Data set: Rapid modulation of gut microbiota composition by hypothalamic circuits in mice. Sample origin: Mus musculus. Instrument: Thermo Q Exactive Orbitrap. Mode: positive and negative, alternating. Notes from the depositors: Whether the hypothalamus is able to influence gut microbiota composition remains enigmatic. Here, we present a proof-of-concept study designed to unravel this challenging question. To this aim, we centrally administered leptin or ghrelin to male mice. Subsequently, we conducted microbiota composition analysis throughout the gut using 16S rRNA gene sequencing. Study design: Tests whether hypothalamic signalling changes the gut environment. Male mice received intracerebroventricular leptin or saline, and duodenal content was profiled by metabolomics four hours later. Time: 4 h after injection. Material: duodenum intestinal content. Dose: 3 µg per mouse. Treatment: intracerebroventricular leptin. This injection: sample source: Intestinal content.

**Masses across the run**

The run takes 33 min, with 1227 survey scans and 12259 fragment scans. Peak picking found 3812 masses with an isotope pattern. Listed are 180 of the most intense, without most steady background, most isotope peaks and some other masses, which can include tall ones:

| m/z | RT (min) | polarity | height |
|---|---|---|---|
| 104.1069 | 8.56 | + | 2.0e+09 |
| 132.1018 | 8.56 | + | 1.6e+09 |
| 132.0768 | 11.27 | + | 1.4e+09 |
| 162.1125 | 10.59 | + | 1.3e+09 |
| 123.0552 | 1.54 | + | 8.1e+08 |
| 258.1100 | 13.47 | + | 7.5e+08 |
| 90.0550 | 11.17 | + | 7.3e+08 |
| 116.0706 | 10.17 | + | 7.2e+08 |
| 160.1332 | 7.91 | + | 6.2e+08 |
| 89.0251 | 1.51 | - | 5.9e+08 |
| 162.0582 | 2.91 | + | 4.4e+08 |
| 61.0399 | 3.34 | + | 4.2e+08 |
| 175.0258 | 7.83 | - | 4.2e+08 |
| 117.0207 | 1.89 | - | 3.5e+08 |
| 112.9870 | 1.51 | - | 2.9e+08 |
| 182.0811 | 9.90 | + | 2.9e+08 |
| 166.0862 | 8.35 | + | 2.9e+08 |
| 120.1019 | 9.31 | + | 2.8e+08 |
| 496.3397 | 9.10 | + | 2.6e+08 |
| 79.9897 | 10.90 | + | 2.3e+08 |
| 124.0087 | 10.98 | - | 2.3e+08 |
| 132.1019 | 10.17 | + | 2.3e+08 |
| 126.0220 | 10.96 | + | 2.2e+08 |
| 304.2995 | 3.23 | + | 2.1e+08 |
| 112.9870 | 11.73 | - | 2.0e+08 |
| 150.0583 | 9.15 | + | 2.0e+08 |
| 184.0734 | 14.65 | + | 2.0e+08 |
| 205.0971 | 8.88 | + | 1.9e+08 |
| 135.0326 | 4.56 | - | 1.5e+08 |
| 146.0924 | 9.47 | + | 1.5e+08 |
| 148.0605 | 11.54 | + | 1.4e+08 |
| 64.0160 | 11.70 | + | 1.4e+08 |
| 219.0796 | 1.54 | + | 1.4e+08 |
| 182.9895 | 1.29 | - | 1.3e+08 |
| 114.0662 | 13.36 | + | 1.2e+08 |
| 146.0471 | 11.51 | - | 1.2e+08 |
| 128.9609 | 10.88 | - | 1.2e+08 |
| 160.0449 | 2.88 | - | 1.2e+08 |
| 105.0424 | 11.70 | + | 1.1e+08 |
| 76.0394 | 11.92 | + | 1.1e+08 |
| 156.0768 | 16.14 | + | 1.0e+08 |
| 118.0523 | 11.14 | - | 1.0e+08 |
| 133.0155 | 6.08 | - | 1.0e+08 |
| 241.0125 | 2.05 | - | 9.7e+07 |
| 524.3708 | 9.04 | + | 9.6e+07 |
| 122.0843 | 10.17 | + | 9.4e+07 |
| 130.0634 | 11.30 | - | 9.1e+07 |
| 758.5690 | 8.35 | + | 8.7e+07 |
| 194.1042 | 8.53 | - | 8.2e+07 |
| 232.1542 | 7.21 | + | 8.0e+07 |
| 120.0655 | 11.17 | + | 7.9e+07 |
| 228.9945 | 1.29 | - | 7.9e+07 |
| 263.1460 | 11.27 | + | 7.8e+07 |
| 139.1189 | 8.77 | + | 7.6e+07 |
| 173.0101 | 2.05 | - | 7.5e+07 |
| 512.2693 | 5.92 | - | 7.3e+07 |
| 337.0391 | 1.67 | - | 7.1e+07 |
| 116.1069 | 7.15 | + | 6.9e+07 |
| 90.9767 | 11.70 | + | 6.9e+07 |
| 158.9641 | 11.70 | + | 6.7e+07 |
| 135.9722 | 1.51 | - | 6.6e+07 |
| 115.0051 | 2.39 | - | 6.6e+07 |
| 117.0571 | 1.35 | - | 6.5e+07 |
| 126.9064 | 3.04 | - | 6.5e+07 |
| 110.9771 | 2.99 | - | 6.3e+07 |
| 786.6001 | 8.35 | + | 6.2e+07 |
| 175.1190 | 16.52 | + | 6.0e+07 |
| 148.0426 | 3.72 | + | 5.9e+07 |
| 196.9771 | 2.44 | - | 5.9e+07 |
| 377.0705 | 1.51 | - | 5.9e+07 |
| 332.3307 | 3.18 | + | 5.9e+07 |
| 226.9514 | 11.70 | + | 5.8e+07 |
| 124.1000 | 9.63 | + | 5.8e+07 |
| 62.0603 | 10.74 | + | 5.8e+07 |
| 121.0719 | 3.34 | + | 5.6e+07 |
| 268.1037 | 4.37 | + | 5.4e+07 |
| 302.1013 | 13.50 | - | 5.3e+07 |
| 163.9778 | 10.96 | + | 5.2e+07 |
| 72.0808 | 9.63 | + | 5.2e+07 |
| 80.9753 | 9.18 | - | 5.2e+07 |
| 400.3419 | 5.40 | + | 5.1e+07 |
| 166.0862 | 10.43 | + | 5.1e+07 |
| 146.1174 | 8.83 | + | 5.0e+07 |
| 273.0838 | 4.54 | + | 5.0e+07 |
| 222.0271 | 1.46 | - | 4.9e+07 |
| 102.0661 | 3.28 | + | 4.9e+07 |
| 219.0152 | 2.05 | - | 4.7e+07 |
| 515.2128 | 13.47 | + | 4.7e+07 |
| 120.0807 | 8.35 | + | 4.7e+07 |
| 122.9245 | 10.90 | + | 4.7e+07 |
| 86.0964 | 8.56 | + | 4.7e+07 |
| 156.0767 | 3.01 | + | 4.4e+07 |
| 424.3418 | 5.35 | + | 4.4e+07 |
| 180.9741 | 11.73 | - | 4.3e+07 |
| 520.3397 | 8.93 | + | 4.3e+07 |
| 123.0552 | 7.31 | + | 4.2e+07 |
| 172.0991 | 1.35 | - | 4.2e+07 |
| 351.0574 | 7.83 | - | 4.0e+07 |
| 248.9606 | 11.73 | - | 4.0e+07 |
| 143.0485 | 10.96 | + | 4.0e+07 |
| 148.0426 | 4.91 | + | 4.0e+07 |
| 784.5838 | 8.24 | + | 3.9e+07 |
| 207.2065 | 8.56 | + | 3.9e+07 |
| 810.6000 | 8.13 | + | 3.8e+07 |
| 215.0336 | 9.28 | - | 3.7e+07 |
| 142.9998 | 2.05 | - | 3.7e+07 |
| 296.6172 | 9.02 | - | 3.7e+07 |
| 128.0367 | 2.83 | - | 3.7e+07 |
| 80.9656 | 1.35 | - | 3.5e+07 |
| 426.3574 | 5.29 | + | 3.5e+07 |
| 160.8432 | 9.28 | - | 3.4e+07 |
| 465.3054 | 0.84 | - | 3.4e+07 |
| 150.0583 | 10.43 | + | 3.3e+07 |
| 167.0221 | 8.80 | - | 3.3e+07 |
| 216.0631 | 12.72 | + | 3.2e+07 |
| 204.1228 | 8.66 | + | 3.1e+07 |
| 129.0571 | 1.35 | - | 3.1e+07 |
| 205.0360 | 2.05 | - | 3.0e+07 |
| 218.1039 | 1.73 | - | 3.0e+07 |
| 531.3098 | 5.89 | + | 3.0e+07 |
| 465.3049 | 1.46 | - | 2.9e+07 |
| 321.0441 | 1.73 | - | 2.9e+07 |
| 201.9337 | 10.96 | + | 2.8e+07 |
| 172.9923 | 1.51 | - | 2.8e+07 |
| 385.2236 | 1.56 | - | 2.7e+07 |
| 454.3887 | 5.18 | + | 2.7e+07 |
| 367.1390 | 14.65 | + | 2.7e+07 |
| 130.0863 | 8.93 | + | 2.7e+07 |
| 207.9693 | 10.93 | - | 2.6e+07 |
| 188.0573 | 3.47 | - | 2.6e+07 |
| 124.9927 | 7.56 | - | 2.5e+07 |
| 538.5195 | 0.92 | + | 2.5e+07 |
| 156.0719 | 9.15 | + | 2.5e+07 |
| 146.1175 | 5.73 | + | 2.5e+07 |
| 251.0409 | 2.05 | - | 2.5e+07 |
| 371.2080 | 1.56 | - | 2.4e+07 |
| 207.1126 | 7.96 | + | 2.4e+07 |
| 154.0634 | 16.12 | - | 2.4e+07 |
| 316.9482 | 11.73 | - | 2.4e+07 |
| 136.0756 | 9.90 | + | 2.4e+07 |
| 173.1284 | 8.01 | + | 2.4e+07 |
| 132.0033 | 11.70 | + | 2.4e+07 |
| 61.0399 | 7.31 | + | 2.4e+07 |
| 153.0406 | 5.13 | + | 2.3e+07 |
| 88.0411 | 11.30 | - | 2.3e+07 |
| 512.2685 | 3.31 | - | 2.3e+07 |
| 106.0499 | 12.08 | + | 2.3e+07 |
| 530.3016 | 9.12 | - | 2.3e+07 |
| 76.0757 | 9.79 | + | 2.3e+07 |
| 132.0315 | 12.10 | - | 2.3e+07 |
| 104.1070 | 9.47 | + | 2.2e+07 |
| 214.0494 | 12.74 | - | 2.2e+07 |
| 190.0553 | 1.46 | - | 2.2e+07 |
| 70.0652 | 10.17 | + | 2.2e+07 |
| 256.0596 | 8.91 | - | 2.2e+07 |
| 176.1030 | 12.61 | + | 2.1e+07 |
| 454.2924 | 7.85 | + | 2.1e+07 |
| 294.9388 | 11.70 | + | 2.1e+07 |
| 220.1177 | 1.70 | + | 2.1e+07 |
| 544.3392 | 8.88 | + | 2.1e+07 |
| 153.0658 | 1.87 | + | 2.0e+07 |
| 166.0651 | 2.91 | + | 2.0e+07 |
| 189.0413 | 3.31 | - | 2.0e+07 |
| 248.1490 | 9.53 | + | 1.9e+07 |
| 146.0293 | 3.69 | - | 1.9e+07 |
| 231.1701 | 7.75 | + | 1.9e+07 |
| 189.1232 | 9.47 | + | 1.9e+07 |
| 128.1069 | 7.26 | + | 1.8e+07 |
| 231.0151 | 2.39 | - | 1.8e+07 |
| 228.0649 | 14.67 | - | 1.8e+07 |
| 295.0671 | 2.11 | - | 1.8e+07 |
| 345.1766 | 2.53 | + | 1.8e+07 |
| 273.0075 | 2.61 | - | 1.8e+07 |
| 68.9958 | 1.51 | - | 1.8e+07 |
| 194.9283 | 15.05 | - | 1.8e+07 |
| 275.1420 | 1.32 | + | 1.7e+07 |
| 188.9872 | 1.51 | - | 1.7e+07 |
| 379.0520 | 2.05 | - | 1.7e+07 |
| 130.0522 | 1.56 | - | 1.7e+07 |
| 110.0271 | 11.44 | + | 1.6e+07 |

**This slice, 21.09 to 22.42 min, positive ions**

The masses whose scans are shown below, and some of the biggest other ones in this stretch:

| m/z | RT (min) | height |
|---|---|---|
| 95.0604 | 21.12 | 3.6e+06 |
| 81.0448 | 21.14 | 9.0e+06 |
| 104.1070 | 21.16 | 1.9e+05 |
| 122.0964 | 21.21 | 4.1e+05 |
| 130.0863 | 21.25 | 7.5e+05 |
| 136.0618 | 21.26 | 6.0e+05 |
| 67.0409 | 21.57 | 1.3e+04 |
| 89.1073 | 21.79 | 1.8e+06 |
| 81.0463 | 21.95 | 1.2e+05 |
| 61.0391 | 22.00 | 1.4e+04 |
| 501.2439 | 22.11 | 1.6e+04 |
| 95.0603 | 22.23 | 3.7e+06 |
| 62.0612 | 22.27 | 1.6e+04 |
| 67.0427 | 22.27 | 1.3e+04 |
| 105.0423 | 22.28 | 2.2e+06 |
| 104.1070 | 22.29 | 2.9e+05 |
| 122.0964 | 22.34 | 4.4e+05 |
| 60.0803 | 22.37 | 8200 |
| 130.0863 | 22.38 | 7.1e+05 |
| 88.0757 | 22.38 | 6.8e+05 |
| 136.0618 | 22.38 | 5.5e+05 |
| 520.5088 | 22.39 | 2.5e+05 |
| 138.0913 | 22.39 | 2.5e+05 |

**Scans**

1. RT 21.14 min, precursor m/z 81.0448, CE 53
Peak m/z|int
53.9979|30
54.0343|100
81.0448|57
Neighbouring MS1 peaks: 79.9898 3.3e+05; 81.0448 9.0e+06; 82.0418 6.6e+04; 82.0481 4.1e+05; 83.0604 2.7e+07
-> The ion is C4H5N2+. May be an in-source fragment.
Fragment ions:
54.0343 C3H4N+ (loss of HCN)
81.0448 C4H5N2+ precursor

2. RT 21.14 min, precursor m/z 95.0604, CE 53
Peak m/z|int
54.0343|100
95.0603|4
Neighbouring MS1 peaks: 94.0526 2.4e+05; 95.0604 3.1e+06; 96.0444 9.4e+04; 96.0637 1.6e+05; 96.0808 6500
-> The ion is C5H7N2+.
Fragment ions:
54.0343 C3H4N+ (loss of C2H3N)
95.0603 C5H7N2+ precursor

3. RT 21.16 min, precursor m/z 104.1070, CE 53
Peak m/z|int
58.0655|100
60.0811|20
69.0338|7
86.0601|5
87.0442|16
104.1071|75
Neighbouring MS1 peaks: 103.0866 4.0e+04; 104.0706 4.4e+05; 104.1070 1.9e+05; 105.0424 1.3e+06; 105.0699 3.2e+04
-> The ion is C5H14NO+. Class: Organonitrogen compounds.
Fragment ions:
58.0655 C3H8N+ (loss of C2H6O)
60.0811 C3H10N+ (loss of C2H4O)
104.1071 C5H14NO+ precursor

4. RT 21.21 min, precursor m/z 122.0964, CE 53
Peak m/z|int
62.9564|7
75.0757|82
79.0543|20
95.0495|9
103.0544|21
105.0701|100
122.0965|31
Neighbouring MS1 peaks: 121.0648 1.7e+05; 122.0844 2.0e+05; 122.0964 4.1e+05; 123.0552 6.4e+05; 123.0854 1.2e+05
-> The ion is C8H12N+.
Fragment ions:
79.0543 C6H7+ (loss of C2H5N)
105.0701 C8H9+ (loss of NH3)
122.0965 C8H12N+ precursor

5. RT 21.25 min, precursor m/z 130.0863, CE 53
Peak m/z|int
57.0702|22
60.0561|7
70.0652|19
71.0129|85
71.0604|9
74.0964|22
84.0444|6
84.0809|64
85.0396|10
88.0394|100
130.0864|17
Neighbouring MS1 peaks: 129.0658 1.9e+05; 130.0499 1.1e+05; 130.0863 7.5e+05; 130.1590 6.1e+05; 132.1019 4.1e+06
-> Ion C6H12NO2+, likely [M+H]+ of C6H11NO2; structure open.
Ranked candidates for C6H11NO2 [M+H]+:
CC(C)NC(=O)C=CO (in silico) 0.09
3-propoxyprop-2-enamide, CCCOC=CC(N)=O 0.03
3-hydroxy-N-propylprop-2-enamide, CCCNC(=O)C=CO 0.03
none of these 0.85
Fragment ions:
57.0702 C4H9+ (loss of C2H3NO2)
70.0652 C4H8N+ (loss of C2H4O2)
71.0129 C3H3O2+ (loss of C3H9N)
74.0964 C4H12N+ (loss of C2O2)
84.0444 C4H6NO+ (loss of C2H6O)
84.0809 C5H10N+ (loss of CH2O2)
88.0394 C3H6NO2+ (loss of C3H6)
130.0864 C6H12NO2+ precursor

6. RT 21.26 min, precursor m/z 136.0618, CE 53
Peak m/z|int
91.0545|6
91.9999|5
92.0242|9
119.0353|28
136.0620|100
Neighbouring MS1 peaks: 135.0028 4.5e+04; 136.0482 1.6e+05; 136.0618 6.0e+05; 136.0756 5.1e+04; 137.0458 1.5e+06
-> The ion is C5H6N5+. Class: Imidazopyrimidines.
Fragment ions:
92.0242 C4H2N3+ (loss of CH4N2)
119.0353 C5H3N4+ (loss of NH3)
136.0620 C5H6N5+ precursor

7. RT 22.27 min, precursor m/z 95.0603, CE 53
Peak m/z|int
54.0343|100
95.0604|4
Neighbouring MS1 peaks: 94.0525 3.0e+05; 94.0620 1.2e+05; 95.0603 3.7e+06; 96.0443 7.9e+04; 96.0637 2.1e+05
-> The ion is C5H7N2+.
Fragment ions:
54.0343 C3H4N+ (loss of C2H3N)
95.0604 C5H7N2+ precursor

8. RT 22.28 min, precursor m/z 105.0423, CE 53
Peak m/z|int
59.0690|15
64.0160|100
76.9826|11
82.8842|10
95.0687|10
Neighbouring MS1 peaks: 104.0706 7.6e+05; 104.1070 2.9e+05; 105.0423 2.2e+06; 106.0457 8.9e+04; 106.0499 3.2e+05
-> The ion is C4H6N2Na+. This ion alone may not settle the call.
Fragment ions:
64.0160 C2H3NNa+ (loss of C2H3N)

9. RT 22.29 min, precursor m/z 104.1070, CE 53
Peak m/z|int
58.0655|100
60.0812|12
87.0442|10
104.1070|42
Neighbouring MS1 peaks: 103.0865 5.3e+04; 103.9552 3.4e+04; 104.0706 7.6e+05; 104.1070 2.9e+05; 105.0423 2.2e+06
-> The ion is C5H14NO+. Class: Organonitrogen compounds.
Fragment ions:
58.0655 C3H8N+ (loss of C2H6O)
60.0812 C3H10N+ (loss of C2H4O)
104.1070 C5H14NO+ precursor

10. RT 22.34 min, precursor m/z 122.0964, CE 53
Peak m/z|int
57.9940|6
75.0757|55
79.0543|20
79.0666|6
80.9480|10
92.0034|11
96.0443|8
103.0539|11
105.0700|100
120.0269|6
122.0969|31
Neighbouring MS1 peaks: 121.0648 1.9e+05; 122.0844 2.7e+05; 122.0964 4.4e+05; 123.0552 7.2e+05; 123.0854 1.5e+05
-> The ion is C8H12N+.
Fragment ions:
79.0543 C6H7+ (loss of C2H5N)
105.0700 C8H9+ (loss of NH3)
122.0969 C8H12N+ precursor

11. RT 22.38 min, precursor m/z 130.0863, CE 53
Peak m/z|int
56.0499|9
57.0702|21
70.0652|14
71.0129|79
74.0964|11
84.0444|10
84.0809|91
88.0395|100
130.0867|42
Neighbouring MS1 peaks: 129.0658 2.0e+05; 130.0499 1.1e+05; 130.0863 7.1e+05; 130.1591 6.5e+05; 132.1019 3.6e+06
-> Ion C6H12NO2+, likely [M+H]+ of C6H11NO2; structure open. Class: Carboxylic acids and derivatives.
Ranked candidates for C6H11NO2 [M+H]+:
Pipecolic acid, O=C(O)C1CCCCN1 0.34
2-iminohexanoic acid, CCCCC(=N)C(=O)O 0.04
none of these 0.62
Fragment ions:
56.0499 C3H6N+ (loss of C3H6O2)
57.0702 C4H9+ (loss of C2H3NO2)
70.0652 C4H8N+ (loss of C2H4O2)
71.0129 C3H3O2+ (loss of C3H9N)
74.0964 C4H12N+ (loss of C2O2)
84.0444 C4H6NO+ (loss of C2H6O)
84.0809 C5H10N+ (loss of CH2O2)
88.0395 C3H6NO2+ (loss of C3H6)
130.0867 C6H12NO2+ precursor

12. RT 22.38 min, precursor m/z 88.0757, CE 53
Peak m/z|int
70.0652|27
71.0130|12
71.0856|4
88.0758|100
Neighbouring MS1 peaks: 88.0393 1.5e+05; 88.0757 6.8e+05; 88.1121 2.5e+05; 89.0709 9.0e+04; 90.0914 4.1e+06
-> Ion C4H10NO+, likely [M+H]+ of C4H9NO; structure open.
Ranked candidates for C4H9NO [M+H]+:
2-(1-Aziridinyl)ethanol, OCCN1CC1 0.32
pyrrolidin-3-ol, OC1CCNC1 0.06
3-aminobutan-2-one, CC(=O)C(C)N 0.05
none of these 0.57
Fragment ions:
70.0652 C4H8N+ (loss of H2O)
88.0758 C4H10NO+ precursor

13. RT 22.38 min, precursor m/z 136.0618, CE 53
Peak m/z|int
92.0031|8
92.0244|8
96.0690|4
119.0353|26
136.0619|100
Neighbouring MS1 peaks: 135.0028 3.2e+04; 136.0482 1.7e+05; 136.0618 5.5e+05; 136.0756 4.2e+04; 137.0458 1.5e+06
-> The ion is C5H6N5+. Class: Imidazopyrimidines.
Fragment ions:
92.0244 C4H2N3+ (loss of CH4N2)
119.0353 C5H3N4+ (loss of NH3)
136.0619 C5H6N5+ precursor

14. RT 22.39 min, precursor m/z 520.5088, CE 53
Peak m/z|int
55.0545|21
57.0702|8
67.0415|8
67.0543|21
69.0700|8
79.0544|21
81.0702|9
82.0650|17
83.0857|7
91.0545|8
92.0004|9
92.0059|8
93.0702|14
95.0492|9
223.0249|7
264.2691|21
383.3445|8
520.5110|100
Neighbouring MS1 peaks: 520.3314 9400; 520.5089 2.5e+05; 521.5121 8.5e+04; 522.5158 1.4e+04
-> ceramide; Cer 18:1;O2/16:0; C34H67NO3; [M+H-H2O]+.
Fragment ions:
55.0545 C4H7+
57.0702 C4H9+
67.0543 C5H7+
69.0700 C5H9+
79.0544 C6H7+
81.0702 C6H9+
82.0650 C5H8N+
83.0857 C6H11+
91.0545 C7H7+
93.0702 C7H9+
95.0492 C6H7O+
264.2691 C18H34N+
520.5110 C34H66NO2+ precursor

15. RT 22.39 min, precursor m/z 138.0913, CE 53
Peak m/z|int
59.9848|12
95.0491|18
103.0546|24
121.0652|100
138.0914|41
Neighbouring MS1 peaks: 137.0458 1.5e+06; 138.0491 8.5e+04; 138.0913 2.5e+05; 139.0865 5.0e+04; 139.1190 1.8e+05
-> The ion is C8H12NO+.
Fragment ions:
95.0491 C6H7O+ (loss of C2H5N)
103.0546 C8H7+ (loss of H2O + NH3)
121.0652 C8H9O+ (loss of NH3)
138.0914 C8H12NO+ precursor

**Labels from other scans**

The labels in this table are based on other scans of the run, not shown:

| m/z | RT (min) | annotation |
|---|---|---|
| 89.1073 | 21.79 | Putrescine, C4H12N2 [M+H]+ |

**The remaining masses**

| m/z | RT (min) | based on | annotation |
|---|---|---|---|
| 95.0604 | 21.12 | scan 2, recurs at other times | C5H7N2+ (perhaps background, or a peak's tail) |
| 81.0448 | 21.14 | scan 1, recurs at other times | C4H5N2+ (perhaps background, or a peak's tail) |
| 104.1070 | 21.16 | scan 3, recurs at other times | C5H14NO+ (perhaps background, or a peak's tail) |
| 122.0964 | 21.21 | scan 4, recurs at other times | C8H12N+ (perhaps background, or a peak's tail) |
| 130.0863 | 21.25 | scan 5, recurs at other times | probably C6H11NO2 [M+H]+ (perhaps background, or a peak's tail) |
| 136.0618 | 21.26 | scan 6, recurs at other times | C5H6N5+ (perhaps background, or a peak's tail) |
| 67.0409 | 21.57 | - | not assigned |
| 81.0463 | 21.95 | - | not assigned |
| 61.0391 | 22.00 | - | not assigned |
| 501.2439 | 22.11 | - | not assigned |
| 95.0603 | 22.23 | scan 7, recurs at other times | C5H7N2+ (perhaps background, or a peak's tail) |
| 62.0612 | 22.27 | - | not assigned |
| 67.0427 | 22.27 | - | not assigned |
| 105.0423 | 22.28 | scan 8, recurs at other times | probably C4H6N2Na+ (perhaps background, or a peak's tail) |
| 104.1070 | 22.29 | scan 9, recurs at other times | C5H14NO+ (perhaps background, or a peak's tail) |
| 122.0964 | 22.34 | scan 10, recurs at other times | C8H12N+ (perhaps background, or a peak's tail) |
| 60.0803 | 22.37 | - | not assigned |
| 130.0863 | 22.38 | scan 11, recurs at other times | probably C6H11NO2 [M+H]+ (perhaps background, or a peak's tail) |
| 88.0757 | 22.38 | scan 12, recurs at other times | probably C4H9NO [M+H]+ (perhaps background, or a peak's tail) |
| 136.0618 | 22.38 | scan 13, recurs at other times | C5H6N5+ (perhaps background, or a peak's tail) |
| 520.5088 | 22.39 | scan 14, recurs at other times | Cer 18:1;O2/16:0, C34H67NO3 [M+H-H2O]+ (perhaps background, or a peak's tail) |
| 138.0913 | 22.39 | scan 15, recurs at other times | C8H12NO+ (perhaps background, or a peak's tail) |